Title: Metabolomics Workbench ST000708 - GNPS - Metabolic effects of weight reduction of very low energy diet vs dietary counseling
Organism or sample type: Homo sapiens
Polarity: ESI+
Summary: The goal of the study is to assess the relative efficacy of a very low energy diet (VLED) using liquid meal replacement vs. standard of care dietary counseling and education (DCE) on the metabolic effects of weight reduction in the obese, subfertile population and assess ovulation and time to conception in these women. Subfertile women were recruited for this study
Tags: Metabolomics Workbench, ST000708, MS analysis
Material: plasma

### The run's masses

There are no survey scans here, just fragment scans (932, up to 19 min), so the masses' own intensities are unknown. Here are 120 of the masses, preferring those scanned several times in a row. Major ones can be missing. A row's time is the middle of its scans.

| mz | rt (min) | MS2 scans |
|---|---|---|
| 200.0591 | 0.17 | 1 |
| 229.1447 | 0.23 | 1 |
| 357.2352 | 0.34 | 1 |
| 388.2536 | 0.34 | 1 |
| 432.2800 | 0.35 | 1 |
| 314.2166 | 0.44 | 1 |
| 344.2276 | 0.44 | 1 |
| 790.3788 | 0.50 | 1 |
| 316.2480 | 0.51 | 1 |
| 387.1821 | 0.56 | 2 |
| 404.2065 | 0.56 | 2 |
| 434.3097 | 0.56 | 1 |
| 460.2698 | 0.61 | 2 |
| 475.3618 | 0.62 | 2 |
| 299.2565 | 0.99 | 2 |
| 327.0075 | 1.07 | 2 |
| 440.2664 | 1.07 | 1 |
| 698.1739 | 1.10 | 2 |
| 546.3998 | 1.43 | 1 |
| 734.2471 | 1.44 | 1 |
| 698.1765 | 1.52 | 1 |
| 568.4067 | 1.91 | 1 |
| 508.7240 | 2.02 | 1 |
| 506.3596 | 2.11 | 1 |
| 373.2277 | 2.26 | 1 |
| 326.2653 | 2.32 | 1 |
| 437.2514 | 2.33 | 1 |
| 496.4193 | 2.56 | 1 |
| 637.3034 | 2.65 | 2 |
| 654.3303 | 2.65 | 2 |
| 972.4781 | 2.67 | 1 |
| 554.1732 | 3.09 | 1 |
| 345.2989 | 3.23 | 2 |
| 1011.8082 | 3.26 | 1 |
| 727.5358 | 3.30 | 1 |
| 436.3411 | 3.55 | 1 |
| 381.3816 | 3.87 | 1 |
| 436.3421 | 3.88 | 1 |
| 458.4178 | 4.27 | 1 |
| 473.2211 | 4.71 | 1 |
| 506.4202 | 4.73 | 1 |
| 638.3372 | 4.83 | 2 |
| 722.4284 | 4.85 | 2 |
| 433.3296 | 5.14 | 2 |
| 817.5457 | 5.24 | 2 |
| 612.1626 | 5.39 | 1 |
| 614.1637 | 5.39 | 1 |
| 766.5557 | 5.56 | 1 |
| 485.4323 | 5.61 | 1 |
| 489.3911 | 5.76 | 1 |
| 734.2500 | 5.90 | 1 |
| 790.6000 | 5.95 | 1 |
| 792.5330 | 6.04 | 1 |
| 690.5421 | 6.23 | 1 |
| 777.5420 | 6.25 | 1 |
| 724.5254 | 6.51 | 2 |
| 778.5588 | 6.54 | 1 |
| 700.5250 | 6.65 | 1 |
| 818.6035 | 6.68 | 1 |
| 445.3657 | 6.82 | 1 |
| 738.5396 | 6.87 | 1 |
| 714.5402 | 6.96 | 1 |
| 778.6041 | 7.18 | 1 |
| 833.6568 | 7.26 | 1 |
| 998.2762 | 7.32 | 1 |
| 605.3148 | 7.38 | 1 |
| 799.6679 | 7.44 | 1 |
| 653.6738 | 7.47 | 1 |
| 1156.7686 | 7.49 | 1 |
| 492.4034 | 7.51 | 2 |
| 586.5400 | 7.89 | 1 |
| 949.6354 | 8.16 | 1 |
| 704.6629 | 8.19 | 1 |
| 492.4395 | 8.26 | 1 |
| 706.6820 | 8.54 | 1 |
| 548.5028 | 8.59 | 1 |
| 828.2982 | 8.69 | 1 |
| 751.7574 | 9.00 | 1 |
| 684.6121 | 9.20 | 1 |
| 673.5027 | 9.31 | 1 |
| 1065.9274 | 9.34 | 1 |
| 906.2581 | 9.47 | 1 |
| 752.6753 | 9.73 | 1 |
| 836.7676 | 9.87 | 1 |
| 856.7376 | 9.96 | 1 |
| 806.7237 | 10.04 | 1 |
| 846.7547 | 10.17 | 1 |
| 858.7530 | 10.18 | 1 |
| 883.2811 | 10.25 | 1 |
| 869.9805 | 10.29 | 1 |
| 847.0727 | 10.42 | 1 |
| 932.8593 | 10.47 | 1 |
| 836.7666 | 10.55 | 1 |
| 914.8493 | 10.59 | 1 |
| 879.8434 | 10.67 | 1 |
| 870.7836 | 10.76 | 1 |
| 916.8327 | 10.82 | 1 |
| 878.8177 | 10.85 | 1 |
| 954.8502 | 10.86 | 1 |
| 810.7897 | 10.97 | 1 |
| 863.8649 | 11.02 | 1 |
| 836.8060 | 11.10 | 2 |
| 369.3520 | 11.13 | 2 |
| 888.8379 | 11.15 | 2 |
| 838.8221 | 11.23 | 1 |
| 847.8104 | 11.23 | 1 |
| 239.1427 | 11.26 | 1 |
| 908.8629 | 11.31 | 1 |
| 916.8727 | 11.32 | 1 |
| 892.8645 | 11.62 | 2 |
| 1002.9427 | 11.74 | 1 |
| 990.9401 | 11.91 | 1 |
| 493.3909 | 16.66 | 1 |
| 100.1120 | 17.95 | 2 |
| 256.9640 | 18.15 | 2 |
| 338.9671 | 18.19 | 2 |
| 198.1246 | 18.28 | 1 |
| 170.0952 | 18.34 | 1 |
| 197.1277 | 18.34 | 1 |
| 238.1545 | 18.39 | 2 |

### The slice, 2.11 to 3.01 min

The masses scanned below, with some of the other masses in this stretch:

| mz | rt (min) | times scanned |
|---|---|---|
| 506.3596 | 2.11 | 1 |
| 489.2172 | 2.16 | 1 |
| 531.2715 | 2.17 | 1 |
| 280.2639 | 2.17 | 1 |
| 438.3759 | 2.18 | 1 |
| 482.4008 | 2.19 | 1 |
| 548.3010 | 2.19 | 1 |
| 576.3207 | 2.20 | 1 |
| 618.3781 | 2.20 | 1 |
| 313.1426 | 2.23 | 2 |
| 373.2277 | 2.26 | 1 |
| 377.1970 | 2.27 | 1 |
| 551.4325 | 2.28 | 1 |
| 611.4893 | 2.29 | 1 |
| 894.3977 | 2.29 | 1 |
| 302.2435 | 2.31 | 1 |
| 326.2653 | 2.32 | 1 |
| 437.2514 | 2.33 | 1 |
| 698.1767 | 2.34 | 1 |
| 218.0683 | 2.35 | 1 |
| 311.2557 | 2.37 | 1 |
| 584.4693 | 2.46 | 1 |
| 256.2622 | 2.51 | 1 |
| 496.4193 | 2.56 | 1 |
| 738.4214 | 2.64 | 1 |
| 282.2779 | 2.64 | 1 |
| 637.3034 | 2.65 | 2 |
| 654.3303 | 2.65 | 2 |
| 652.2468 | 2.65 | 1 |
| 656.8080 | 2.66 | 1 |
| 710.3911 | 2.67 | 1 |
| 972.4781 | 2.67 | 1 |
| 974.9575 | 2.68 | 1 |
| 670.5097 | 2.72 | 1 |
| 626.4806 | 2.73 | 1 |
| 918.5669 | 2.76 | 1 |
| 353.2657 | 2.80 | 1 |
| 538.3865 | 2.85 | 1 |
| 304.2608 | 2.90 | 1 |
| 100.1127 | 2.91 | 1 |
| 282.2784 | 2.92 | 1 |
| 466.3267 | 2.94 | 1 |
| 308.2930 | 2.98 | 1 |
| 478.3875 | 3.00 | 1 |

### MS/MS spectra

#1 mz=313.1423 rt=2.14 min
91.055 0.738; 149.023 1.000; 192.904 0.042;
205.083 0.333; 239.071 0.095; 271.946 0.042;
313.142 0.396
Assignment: Likely Benzyl butyl phthalate, CCCCOC(=O)c1ccccc1C(=O)OCc1ccccc1 or a close isomer (C19H20O4, [M+H]+). Estimated probability 0.81. Likely class: Benzene and substituted derivatives.
Assigned peaks:
- 91.055: C7H7+
- 149.023: C8H5O3+
- 239.071: C15H11O3+ loss of C4H10O
- 313.142: precursor
Candidates for C19H20O4 [M+H]+, with the chance of each:
- Benzyl butyl phthalate, CCCCOC(=O)c1ccccc1C(=O)OCc1ccccc1: 0.45
- something else: 0.55

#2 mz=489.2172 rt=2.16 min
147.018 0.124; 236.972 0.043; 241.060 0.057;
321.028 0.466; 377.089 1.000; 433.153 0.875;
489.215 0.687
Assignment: Best ion formula, uncertain: C23H39O7P2+. Another ion of the same compound would help confirm this. Estimated probability 0.63.
Assigned peaks:
- 321.028: C11H15O7P2+
- 377.089: C15H23O7P2+
- 433.153: C19H31O7P2+ loss of C4H8
- 489.215: precursor

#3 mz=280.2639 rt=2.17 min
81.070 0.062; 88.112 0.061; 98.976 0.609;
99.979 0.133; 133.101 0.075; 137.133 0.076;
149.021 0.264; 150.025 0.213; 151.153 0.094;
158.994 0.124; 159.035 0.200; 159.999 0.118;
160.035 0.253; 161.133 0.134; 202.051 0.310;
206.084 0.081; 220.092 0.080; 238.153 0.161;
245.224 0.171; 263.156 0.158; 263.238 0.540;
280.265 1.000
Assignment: Best ion formula, uncertain: C18H34NO+. Some main peaks are unassigned, so the spectrum may be mixed.

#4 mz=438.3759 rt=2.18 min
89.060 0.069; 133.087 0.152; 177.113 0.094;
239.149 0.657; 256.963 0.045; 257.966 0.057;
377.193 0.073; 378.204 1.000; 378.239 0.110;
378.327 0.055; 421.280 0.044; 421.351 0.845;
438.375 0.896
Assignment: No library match. Formula: undetermined. Fragments with one fitting formula: 133.087 C6H13O3+, 89.060 C4H9O2+. Possible markers: 133.087 (polyethylene glycol unit).

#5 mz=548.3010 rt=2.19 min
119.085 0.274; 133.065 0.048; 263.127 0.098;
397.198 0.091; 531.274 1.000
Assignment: Best ion formula, uncertain: C33H42NO6+. Estimated probability 0.90.
Assigned peaks:
- 119.085: C9H11+
- 133.065: C9H9O+
- 263.127: C15H19O4+
- 397.198: C24H29O5+
- 531.274: C33H39O6+ loss of NH3

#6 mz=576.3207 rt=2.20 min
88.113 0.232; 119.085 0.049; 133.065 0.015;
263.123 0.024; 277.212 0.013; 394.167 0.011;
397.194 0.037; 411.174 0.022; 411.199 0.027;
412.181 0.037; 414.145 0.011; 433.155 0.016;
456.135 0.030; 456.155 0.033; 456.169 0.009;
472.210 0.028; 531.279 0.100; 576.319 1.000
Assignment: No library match. Formula: undetermined. Fragments with one fitting formula: 119.085 C9H11+, 88.113 C5H14N+.

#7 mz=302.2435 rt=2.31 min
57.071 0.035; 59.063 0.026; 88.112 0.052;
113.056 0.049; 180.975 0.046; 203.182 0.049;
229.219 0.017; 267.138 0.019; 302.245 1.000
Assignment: Best ion formula, uncertain: C18H33NNaO+. Another ion of the same compound would help confirm this.

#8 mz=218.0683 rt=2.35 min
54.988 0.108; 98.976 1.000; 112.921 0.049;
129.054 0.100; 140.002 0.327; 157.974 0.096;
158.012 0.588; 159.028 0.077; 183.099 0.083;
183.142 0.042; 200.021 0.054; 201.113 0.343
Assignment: Probably not a sample metabolite as such: calcium adduct ion, CaC5H17NO4Na+. Estimated probability 0.55.

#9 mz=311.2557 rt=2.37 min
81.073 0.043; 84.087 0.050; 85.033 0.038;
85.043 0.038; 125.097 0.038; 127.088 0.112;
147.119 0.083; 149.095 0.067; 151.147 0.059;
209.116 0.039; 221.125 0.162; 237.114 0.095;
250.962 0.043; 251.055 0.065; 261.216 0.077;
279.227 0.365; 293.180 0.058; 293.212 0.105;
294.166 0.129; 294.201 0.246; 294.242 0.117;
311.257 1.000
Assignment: Best ion formula, uncertain: C17H36NaO3+. Another ion of the same compound would help confirm this.

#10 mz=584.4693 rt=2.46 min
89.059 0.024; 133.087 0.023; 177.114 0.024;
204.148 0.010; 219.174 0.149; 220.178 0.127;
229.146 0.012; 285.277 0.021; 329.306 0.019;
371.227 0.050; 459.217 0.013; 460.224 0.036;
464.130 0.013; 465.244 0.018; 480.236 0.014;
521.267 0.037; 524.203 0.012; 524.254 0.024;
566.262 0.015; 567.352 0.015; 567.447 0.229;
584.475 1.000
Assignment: [M+NH4]+ of C30H62O9; a weak lead is CCCCCCCCCCCCCCOCCOCCOCCOCCOCCOCCOCCOCCO or something close to it. A better scan would help confirm this. Estimated probability 0.62.
Assigned peaks:
- 89.059: C4H9O2+
- 177.114: C11H15NO+•
- 219.174: C15H23O+
- 285.277: C18H37O2+
- 371.227: C16H35O9+
- 567.447: C30H63O9+ loss of NH3
- 584.475: precursor

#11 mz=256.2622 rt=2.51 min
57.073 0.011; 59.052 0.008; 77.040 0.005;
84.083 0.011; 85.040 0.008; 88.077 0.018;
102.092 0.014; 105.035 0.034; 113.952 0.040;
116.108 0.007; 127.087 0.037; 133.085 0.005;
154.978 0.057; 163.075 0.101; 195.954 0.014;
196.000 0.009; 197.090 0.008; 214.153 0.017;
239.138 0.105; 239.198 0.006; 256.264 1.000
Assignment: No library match. Formula: undetermined.

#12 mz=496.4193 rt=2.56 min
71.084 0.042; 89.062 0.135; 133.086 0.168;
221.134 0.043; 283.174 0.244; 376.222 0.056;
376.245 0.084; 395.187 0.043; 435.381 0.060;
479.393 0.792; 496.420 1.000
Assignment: Likely formula C26H54O7 ([M+NH4]+, ion C26H58NO7+). A better scan would help confirm this. Estimated probability 0.91.
Assigned peaks:
- 283.174: C12H27O7+
- 479.393: C26H55O7+ loss of NH3
- 496.420: precursor

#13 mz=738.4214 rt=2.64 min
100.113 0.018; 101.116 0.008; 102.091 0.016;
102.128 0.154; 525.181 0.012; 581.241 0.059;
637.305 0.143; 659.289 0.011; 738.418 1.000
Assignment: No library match. Formula candidates: C35H64NO15+ 0.11. Fragments with one fitting formula: 102.128 C6H16N+.

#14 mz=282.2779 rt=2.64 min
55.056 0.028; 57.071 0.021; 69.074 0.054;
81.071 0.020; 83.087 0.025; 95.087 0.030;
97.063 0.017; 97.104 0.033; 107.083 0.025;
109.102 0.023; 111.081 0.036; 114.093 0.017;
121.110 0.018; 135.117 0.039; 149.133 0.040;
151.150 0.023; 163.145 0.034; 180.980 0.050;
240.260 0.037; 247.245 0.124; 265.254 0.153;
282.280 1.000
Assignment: Composition C18H36NO+; not identified further. A better scan would help confirm this.

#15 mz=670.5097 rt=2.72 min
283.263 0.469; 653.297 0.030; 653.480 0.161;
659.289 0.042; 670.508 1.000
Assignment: [M+NH4]+ of C34H68O11; a weak lead is CCCCCCCCCCCCCCCC(=O)OCCOCCOCCOCCOCCOCCOCCOCCOCCO or something close to it. Estimated probability 0.67. Likely class: Fatty Acyls.
Assigned peaks:
- 283.263: C18H35O2+
- 653.480: C34H69O11+ loss of NH3
- 670.508: precursor

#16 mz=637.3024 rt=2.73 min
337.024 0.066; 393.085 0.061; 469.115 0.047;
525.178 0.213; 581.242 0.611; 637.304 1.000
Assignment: Best ion formula, uncertain: C33H51O8P2+. Another ion of the same compound would help confirm this. Estimated probability 0.71.
Assigned peaks:
- 393.085: C15H23O8P2+
- 469.115: C21H27O8P2+
- 525.178: C25H35O8P2+
- 581.242: C29H43O8P2+ loss of C4H8
- 637.304: precursor

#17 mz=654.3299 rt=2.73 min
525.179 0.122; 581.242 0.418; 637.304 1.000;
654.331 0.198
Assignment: [M+NH4]+ of C33H50O8P2; best candidate, uncertain: CC(C)(C)c1ccc(OP2(=O)OCC3(CO2)COP(=O)(Oc2ccc(C(C)(C)C)cc2C(C)(C)C)OC3)c(C(C)(C)C)c1. Estimated probability 0.63.
Assigned peaks:
- 525.179: C25H35O8P2+
- 581.242: C29H43O8P2+ loss of C4H11N
- 637.304: C33H51O8P2+ loss of NH3
- 654.331: precursor
Candidates for C33H50O8P2 [M+NH4]+, with the chance of each:
- CC(C)(C)c1ccc(OP2(=O)OCC3(CO2)COP(=O)(Oc2ccc(C(C)(C)C)cc2C(C)(C)C)OC3)c(C(C)(C)C)c1: 0.63
- something else: 0.37

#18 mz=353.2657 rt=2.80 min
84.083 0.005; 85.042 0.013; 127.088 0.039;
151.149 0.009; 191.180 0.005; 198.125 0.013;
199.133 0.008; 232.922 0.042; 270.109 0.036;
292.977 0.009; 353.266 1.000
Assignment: Composition C19H38NaO4+; not identified further. Another ion of the same compound would help confirm this.

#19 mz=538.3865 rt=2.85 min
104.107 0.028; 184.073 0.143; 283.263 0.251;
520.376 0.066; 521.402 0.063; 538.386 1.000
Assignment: lysophosphatidylcholine; LPC 19:0; C27H56NO7P; [M+H]+.
Assigned peaks:
- 104.107: C5H14NO+
- 184.073: C5H15NO4P+
- 283.263: C18H35O2+
- 520.376: C27H55NO6P+ loss of H2O
- 538.386: precursor

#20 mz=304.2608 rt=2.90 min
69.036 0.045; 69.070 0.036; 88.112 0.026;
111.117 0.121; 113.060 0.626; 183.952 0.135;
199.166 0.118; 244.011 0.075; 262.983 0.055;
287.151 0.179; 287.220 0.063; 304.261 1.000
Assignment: Best ion formula, uncertain: C18H35NNaO+. Another ion of the same compound would help confirm this.

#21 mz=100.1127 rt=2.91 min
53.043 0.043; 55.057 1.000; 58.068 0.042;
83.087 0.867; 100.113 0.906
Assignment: Composition C6H14N+; not identified further.

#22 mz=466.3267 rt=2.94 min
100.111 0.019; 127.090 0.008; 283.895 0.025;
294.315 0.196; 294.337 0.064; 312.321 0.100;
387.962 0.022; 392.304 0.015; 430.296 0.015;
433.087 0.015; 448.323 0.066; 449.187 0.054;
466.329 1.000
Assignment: Best ion formula, uncertain: C23H49NO6P+. A better scan would help confirm this.

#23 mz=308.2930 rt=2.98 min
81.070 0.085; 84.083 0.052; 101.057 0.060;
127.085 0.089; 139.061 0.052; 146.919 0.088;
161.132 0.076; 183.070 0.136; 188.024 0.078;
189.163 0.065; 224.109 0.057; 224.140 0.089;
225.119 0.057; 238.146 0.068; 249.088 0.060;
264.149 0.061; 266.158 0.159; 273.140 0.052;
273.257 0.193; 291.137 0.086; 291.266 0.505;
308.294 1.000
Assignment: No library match. Formula: undetermined. Neutral losses: NH3 to 291.266, H2O + NH3 to 273.257. Fragments with one fitting formula: 81.070 C6H9+.

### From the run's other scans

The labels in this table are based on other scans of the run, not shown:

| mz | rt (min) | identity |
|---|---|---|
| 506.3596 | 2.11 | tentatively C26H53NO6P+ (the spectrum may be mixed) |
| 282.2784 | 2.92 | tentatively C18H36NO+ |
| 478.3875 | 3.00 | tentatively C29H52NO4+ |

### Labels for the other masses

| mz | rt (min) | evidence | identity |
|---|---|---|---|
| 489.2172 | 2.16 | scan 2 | tentatively C23H39O7P2+ |
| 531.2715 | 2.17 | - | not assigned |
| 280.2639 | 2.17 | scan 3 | tentatively C18H34NO+ (the spectrum may be mixed) |
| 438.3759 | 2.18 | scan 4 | not assigned |
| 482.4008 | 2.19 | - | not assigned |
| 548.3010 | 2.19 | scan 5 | tentatively C33H42NO6+ |
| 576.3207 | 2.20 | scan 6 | not assigned |
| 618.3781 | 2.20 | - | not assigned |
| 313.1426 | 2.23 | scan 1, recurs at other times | likely Benzyl butyl phthalate or an isomer, C19H20O4 [M+H]+, usually a lab contaminant (perhaps background, or a peak's tail) |
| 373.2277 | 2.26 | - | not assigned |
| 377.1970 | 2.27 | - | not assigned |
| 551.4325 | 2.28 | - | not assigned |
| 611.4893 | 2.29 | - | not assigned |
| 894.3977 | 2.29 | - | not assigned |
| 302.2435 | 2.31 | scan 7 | tentatively C18H33NNaO+ |
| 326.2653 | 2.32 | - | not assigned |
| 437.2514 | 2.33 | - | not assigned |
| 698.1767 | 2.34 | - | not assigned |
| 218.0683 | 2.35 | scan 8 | probably a calcium adduct ion |
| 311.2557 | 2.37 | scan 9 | tentatively C17H36NaO3+ |
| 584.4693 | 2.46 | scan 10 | tentatively CCCCCCCCCCCCCCOCCOCCOCCOCCOCCOCCOCCOCCO or an isomer, C30H62O9 [M+NH4]+, usually a lab contaminant |
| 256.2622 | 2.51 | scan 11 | not assigned |
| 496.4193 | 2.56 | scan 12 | probably C26H54O7 [M+NH4]+ |
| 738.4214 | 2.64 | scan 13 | not assigned |
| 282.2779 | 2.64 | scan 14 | probably C18H36NO+ |
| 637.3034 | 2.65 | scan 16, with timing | probably [M+H]+ of the molecule that gives 654.3303 (C33H50O8P2), usually a lab contaminant |
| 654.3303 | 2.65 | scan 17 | tentatively CC(C)(C)c1ccc(OP2(=O)OCC3(CO2)COP(=O)(Oc2ccc(C(C)(C)C)cc2C(C)(C)C)OC3)c(C(C)(C)C)c1, C33H50O8P2 [M+NH4]+, usually a lab contaminant |
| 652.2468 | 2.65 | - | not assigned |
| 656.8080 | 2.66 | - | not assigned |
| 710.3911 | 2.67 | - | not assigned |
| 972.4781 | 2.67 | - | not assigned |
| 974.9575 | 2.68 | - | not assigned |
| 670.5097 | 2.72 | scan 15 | tentatively CCCCCCCCCCCCCCCC(=O)OCCOCCOCCOCCOCCOCCOCCOCCOCCO or an isomer, C34H68O11 [M+NH4]+, usually a lab contaminant |
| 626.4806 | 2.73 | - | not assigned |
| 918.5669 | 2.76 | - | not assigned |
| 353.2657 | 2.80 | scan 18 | probably C19H38NaO4+ |
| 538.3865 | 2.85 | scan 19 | LPC 19:0, C27H56NO7P [M+H]+ |
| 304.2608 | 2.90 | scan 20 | tentatively C18H35NNaO+ |
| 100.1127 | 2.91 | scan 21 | probably C6H14N+ |
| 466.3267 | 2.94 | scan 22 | tentatively C23H49NO6P+ |
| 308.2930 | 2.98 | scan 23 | not assigned |

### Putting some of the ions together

- At 2.65 min, 2 masses probably come from one molecule, tentatively CC(C)(C)c1ccc(OP2(=O)OCC3(CO2)COP(=O)(Oc2ccc(C(C)(C)C)cc2C(C)(C)C)OC3)c(C(C)(C)C)c1 (C33H50O8P2), usually a lab contaminant: 654.3303 [M+NH4]+ and 637.3034 [M+H]+.